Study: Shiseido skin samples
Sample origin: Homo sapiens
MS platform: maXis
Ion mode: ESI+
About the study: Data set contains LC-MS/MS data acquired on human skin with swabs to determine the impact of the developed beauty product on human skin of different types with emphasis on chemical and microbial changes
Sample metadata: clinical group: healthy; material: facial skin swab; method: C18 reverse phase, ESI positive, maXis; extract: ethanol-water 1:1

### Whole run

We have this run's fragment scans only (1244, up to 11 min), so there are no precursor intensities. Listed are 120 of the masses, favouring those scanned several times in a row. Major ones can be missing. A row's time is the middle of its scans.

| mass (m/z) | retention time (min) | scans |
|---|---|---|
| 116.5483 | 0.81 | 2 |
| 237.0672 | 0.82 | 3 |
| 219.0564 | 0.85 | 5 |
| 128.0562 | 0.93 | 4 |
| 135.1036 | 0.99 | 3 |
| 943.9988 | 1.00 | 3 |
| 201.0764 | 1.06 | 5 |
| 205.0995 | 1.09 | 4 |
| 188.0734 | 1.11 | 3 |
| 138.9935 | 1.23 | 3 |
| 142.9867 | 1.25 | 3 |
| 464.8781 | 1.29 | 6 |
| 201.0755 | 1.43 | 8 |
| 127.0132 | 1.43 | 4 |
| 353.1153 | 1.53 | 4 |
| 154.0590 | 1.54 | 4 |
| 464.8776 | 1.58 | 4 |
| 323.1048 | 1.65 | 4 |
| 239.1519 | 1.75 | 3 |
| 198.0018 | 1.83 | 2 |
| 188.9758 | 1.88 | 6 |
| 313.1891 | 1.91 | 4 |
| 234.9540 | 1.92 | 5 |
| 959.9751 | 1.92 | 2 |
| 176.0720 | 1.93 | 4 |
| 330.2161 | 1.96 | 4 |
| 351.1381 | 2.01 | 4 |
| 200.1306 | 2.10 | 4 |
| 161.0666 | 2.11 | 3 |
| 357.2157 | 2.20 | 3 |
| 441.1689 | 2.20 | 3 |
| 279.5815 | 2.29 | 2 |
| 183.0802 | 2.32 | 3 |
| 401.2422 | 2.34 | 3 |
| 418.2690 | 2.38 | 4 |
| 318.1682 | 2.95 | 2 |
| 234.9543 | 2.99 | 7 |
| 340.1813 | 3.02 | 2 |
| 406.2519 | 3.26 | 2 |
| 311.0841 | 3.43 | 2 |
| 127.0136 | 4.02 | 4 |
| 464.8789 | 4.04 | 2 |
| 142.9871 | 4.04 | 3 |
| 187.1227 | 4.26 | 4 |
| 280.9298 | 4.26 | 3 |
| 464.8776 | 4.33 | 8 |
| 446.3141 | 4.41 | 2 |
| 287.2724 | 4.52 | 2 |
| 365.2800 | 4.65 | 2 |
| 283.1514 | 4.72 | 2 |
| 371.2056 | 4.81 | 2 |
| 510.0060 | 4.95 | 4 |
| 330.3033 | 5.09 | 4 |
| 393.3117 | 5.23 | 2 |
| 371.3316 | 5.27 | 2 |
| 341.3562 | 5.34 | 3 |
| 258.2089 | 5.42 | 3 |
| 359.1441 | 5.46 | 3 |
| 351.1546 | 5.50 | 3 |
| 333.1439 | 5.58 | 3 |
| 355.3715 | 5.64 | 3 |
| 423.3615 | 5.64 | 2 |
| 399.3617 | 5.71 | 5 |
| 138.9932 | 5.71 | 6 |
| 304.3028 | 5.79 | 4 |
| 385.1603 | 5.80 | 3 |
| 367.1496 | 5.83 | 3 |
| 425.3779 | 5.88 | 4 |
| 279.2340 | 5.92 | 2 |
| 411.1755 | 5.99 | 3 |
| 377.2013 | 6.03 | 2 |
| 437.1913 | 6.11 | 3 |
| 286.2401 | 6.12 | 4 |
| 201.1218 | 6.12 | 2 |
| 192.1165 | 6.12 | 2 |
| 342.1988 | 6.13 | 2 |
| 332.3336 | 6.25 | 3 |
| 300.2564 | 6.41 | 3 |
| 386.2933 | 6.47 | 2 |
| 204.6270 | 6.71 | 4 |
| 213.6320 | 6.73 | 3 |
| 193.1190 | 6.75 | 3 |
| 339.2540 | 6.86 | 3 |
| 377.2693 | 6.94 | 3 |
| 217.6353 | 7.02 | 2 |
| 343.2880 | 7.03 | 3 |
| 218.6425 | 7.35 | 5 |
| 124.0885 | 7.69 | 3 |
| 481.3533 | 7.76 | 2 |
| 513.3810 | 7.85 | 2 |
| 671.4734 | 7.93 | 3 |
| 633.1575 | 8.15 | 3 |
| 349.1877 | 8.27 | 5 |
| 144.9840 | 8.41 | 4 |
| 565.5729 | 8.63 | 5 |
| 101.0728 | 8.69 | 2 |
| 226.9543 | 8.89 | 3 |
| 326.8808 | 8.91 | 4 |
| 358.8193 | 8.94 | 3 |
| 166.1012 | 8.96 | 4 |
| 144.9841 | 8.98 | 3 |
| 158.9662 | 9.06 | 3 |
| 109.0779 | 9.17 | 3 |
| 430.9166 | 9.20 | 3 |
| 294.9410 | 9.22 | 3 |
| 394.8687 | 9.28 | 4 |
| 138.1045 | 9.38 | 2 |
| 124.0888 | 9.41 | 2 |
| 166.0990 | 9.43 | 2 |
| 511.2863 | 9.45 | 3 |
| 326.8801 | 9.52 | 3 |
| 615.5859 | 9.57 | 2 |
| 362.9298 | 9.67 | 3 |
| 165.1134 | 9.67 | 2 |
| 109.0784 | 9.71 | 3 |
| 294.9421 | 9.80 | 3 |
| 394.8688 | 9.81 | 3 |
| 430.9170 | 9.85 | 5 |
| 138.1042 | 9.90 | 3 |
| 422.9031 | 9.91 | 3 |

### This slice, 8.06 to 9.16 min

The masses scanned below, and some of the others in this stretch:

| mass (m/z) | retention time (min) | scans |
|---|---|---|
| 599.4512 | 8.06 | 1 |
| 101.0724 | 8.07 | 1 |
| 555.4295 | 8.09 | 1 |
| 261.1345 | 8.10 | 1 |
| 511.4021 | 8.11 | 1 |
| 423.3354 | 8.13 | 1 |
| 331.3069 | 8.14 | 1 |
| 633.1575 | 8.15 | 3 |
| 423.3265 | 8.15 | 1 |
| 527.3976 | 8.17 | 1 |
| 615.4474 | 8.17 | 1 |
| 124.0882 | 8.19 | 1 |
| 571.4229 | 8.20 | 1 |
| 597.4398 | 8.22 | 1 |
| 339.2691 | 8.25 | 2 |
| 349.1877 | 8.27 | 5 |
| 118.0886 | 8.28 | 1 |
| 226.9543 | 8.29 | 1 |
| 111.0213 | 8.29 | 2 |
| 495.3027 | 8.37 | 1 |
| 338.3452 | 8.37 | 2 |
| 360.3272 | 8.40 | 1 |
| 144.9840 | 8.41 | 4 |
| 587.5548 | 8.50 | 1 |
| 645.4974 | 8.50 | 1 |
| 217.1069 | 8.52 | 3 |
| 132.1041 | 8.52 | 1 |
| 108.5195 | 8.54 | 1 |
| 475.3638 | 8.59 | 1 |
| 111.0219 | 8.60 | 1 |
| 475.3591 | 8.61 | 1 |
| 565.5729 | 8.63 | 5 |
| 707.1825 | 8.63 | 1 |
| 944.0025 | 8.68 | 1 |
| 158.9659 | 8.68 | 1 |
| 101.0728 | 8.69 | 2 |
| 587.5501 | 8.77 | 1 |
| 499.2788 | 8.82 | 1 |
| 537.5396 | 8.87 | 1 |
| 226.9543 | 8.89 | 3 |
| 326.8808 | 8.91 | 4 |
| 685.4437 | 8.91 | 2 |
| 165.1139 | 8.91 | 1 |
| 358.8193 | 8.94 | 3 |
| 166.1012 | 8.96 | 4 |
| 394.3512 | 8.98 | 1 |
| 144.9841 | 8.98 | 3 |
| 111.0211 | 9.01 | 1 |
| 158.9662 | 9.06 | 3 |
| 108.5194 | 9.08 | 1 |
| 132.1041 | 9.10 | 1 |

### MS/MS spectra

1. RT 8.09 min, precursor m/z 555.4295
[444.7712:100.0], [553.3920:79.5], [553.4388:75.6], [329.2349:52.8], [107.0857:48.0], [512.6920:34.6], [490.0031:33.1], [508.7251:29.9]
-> Ion formula probably C30H60NaO7+. This ion alone may not settle the call.

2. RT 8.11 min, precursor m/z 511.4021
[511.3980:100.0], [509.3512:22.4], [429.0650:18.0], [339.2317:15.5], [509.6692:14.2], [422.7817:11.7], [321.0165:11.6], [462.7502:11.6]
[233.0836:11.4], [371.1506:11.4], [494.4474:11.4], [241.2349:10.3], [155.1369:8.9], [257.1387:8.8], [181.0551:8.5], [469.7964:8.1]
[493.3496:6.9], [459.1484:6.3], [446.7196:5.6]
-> Ion formula probably C28H56NaO6+. This ion alone may not settle the call. Much of the strong signal is not assigned to this ion.

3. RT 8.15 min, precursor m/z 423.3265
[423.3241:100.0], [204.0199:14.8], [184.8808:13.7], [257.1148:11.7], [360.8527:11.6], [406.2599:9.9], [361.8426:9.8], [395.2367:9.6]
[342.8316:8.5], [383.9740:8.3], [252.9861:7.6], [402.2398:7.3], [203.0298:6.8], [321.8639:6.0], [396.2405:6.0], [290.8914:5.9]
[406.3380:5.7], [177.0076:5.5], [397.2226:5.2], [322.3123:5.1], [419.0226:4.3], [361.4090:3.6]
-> Ion formula probably C27H44NaO2+. This ion alone may not settle the call.

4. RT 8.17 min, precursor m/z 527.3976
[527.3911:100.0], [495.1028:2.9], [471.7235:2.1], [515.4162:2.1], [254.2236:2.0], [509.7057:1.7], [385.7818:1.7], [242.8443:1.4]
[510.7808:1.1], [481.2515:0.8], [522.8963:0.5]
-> Ion formula probably C28H56NaO7+. This ion alone may not settle the call.

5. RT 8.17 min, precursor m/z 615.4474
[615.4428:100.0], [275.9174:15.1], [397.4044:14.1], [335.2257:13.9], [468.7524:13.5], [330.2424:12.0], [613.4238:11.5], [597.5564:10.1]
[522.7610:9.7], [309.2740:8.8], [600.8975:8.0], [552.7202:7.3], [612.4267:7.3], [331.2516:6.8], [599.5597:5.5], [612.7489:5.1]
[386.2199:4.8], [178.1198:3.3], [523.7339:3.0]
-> Composition C32H64NaO9+; not identified further. This ion alone may not settle the call.

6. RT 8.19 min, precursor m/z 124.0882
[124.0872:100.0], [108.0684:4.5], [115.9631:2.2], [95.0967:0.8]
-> C6H10N3+; most likely C6H9N3 as [M+H]+. No structure assigned. A better scan would help confirm this. (p = 0.86).
Structure candidates for C6H9N3 [M+H]+, most likely first:
benzene-1,3,5-triamine, Nc1cc(N)cc(N)c1, p=0.27
benzene-1,2,4-triamine, Nc1ccc(N)c(N)c1, p=0.14
5-prop-2-enylpyrazol-1-amine, C=CCc1ccnn1N, p=0.03
something else, p=0.56

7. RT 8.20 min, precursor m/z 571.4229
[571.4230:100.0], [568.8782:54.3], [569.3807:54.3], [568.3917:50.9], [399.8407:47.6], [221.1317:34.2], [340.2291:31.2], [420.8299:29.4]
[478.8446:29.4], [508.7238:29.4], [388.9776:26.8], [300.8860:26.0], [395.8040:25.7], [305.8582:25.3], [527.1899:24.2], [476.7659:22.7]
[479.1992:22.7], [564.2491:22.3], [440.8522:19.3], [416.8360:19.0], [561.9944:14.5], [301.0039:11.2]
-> Ion formula probably C30H60NaO8+. This ion alone may not settle the call. Much of the strong signal is not assigned to this ion.

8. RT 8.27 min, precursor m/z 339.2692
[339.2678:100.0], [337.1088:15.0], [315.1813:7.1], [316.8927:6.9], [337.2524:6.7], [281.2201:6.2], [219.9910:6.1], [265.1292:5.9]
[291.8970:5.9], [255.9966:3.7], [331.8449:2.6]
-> Ion formula probably C22H36NaO+. This ion alone may not settle the call.

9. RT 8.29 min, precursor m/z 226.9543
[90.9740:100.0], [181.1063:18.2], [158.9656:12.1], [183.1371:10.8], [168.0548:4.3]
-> Likely salt cluster ion. A better scan would help confirm this. (p = 0.91)

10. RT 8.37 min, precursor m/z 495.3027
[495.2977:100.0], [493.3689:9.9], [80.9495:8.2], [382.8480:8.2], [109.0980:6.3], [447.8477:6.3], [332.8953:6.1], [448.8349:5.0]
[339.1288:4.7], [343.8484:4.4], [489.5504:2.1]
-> Composition C29H45NaO3P+; not identified further. This ion alone may not settle the call.

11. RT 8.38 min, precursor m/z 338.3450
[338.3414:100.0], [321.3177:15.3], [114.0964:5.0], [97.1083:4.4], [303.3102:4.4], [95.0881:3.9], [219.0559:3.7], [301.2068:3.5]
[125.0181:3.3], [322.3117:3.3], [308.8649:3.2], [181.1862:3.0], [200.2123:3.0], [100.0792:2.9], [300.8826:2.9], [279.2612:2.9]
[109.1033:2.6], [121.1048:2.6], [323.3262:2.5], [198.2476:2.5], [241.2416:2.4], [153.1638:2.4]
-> Mass differences fit NH3 to 321.3177, H2O + NH3 to 303.3102. Composition C22H44NO+; not identified further. A better scan would help confirm this.

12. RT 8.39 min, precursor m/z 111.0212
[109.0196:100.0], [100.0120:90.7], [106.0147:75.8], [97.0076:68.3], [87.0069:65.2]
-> Ion formula probably C2H8O3P+. A better scan would help confirm this. Much of the strong signal is not assigned to this ion.

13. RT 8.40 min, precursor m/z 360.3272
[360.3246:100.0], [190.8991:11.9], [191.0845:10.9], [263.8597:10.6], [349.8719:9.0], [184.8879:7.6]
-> Ion formula probably C22H43NNaO+. This ion alone may not settle the call.

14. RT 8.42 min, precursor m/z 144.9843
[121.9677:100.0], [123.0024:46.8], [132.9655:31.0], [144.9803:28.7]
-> Composition C5H2N2NaS+; not identified further. A better scan would help confirm this. Much of the strong signal is not assigned to this ion.

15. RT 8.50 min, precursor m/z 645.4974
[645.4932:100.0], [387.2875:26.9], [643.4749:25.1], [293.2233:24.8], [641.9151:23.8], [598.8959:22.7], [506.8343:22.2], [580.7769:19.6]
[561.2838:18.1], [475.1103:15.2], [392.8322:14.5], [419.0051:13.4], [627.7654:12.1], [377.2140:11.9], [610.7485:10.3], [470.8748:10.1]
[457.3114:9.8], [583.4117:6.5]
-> Ion formula probably C34H70NaO9+. This ion alone may not settle the call. Much of the strong signal is not assigned to this ion.

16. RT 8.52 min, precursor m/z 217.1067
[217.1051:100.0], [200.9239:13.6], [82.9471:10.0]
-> Likely inorganic or metal-containing ion. A better scan would help confirm this. (p = 0.76)

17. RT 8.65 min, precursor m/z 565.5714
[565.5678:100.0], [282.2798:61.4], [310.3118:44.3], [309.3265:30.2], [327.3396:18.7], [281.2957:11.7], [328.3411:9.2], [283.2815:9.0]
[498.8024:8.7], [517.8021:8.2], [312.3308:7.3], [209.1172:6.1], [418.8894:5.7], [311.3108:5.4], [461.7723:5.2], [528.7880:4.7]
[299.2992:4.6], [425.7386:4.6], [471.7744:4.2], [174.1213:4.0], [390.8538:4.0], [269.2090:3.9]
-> Likely N-[2-(hexadecanoylamino)ethyl]octadecanamide, CCCCCCCCCCCCCCCCCC(=O)NCCNC(=O)CCCCCCCCCCCCCCC or a close isomer (C36H72N2O2, [M+H]+). (p = 0.73) Likely class: Fatty Acyls. A better scan would help confirm this.

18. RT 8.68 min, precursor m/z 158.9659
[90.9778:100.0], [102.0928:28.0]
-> Likely salt cluster ion. A better scan would help confirm this. (p = 0.94)

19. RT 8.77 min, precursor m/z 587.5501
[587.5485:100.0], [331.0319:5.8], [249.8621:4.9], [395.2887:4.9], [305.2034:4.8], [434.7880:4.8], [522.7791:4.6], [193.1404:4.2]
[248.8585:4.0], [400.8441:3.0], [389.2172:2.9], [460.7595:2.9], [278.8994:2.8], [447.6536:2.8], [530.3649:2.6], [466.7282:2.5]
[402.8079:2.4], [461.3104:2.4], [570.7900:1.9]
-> Composition C36H72N2NaO2+; not identified further. This ion alone may not settle the call.

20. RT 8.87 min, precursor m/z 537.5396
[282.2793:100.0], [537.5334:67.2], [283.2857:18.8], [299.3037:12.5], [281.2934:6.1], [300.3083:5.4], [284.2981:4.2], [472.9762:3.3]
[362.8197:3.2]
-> Peaks explained: 299.3037 C18H39N2O+, 282.2793 C18H36NO+. [M+H]+ of C34H68N2O2; a weak lead is N-[2-(hexadecanoylamino)ethyl]hexadecanamide, CCCCCCCCCCCCCCCC(=O)NCCNC(=O)CCCCCCCCCCCCCCC or something close to it. (p = 0.66)

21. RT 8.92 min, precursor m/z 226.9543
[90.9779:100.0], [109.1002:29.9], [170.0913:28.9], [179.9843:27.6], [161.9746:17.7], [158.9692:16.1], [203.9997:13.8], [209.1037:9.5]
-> Likely salt cluster ion. A better scan would help confirm this. (p = 0.94)

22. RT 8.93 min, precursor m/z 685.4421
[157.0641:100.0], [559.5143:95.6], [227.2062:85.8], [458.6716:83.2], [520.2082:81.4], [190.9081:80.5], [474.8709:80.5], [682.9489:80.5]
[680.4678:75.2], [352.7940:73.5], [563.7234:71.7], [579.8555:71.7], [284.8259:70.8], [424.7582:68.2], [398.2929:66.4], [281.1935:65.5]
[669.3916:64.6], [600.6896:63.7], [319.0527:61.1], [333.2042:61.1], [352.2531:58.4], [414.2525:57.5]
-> Ion formula probably C42H63NaO4P+. This ion alone may not settle the call.

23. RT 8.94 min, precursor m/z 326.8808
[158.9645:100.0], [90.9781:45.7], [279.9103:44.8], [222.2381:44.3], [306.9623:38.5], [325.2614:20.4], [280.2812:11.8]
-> Likely inorganic or metal-containing ion. A better scan would help confirm this. (p = 0.75)

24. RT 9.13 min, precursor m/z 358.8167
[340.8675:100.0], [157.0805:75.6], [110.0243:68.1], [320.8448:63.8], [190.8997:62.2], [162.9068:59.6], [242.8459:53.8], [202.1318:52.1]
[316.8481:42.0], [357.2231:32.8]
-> Likely inorganic or metal-containing ion. A better scan would help confirm this. (p = 0.52)

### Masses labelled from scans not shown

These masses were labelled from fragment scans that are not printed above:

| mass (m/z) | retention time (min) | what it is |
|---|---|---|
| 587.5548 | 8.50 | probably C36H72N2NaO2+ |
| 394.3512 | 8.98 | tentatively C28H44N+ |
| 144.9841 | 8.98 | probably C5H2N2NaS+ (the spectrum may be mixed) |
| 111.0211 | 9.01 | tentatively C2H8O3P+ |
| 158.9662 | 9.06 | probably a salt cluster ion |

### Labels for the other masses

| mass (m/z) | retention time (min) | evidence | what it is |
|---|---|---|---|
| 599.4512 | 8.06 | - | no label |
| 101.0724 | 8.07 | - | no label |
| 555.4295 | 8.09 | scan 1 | tentatively C30H60NaO7+ |
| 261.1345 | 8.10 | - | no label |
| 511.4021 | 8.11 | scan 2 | tentatively C28H56NaO6+ (the spectrum may be mixed) |
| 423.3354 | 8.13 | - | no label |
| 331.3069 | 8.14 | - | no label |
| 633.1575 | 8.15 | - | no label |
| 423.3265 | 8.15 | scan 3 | tentatively C27H44NaO2+ |
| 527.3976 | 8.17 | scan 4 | tentatively C28H56NaO7+ |
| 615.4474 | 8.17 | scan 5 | probably C32H64NaO9+ |
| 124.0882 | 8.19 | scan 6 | probably C6H9N3 [M+H]+ |
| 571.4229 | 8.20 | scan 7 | tentatively C30H60NaO8+ (the spectrum may be mixed) |
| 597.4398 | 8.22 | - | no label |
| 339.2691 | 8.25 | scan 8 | tentatively C22H36NaO+ |
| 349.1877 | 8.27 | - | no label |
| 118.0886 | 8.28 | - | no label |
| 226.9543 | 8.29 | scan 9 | probably a salt cluster ion |
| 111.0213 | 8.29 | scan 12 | tentatively C2H8O3P+ (the spectrum may be mixed) |
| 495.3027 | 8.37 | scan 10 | probably C29H45NaO3P+ |
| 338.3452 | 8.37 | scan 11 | probably C22H44NO+ |
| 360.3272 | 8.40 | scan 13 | tentatively C22H43NNaO+ |
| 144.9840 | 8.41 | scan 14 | probably C5H2N2NaS+ (the spectrum may be mixed) |
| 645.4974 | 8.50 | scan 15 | tentatively C34H70NaO9+ (the spectrum may be mixed) |
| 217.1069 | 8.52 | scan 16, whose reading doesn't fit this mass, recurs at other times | no label (perhaps background, or a peak's tail) |
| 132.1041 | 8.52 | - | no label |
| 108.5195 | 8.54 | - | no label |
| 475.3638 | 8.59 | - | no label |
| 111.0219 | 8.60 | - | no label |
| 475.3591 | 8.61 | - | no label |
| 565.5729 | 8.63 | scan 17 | likely N-[2-(hexadecanoylamino)ethyl]octadecanamide or an isomer, C36H72N2O2 [M+H]+, usually a lab contaminant |
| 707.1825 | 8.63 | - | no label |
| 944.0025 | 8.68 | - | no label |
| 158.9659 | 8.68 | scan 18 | probably a salt cluster ion |
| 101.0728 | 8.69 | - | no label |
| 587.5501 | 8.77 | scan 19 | probably C36H72N2NaO2+ |
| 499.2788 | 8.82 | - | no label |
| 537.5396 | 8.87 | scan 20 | tentatively N-[2-(hexadecanoylamino)ethyl]hexadecanamide or an isomer, C34H68N2O2 [M+H]+, usually a lab contaminant |
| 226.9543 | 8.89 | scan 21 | probably a salt cluster ion |
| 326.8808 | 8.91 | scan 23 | probably an inorganic or metal-containing ion |
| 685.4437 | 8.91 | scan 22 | tentatively C42H63NaO4P+ |
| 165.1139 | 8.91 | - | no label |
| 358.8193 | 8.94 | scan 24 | probably an inorganic or metal-containing ion |
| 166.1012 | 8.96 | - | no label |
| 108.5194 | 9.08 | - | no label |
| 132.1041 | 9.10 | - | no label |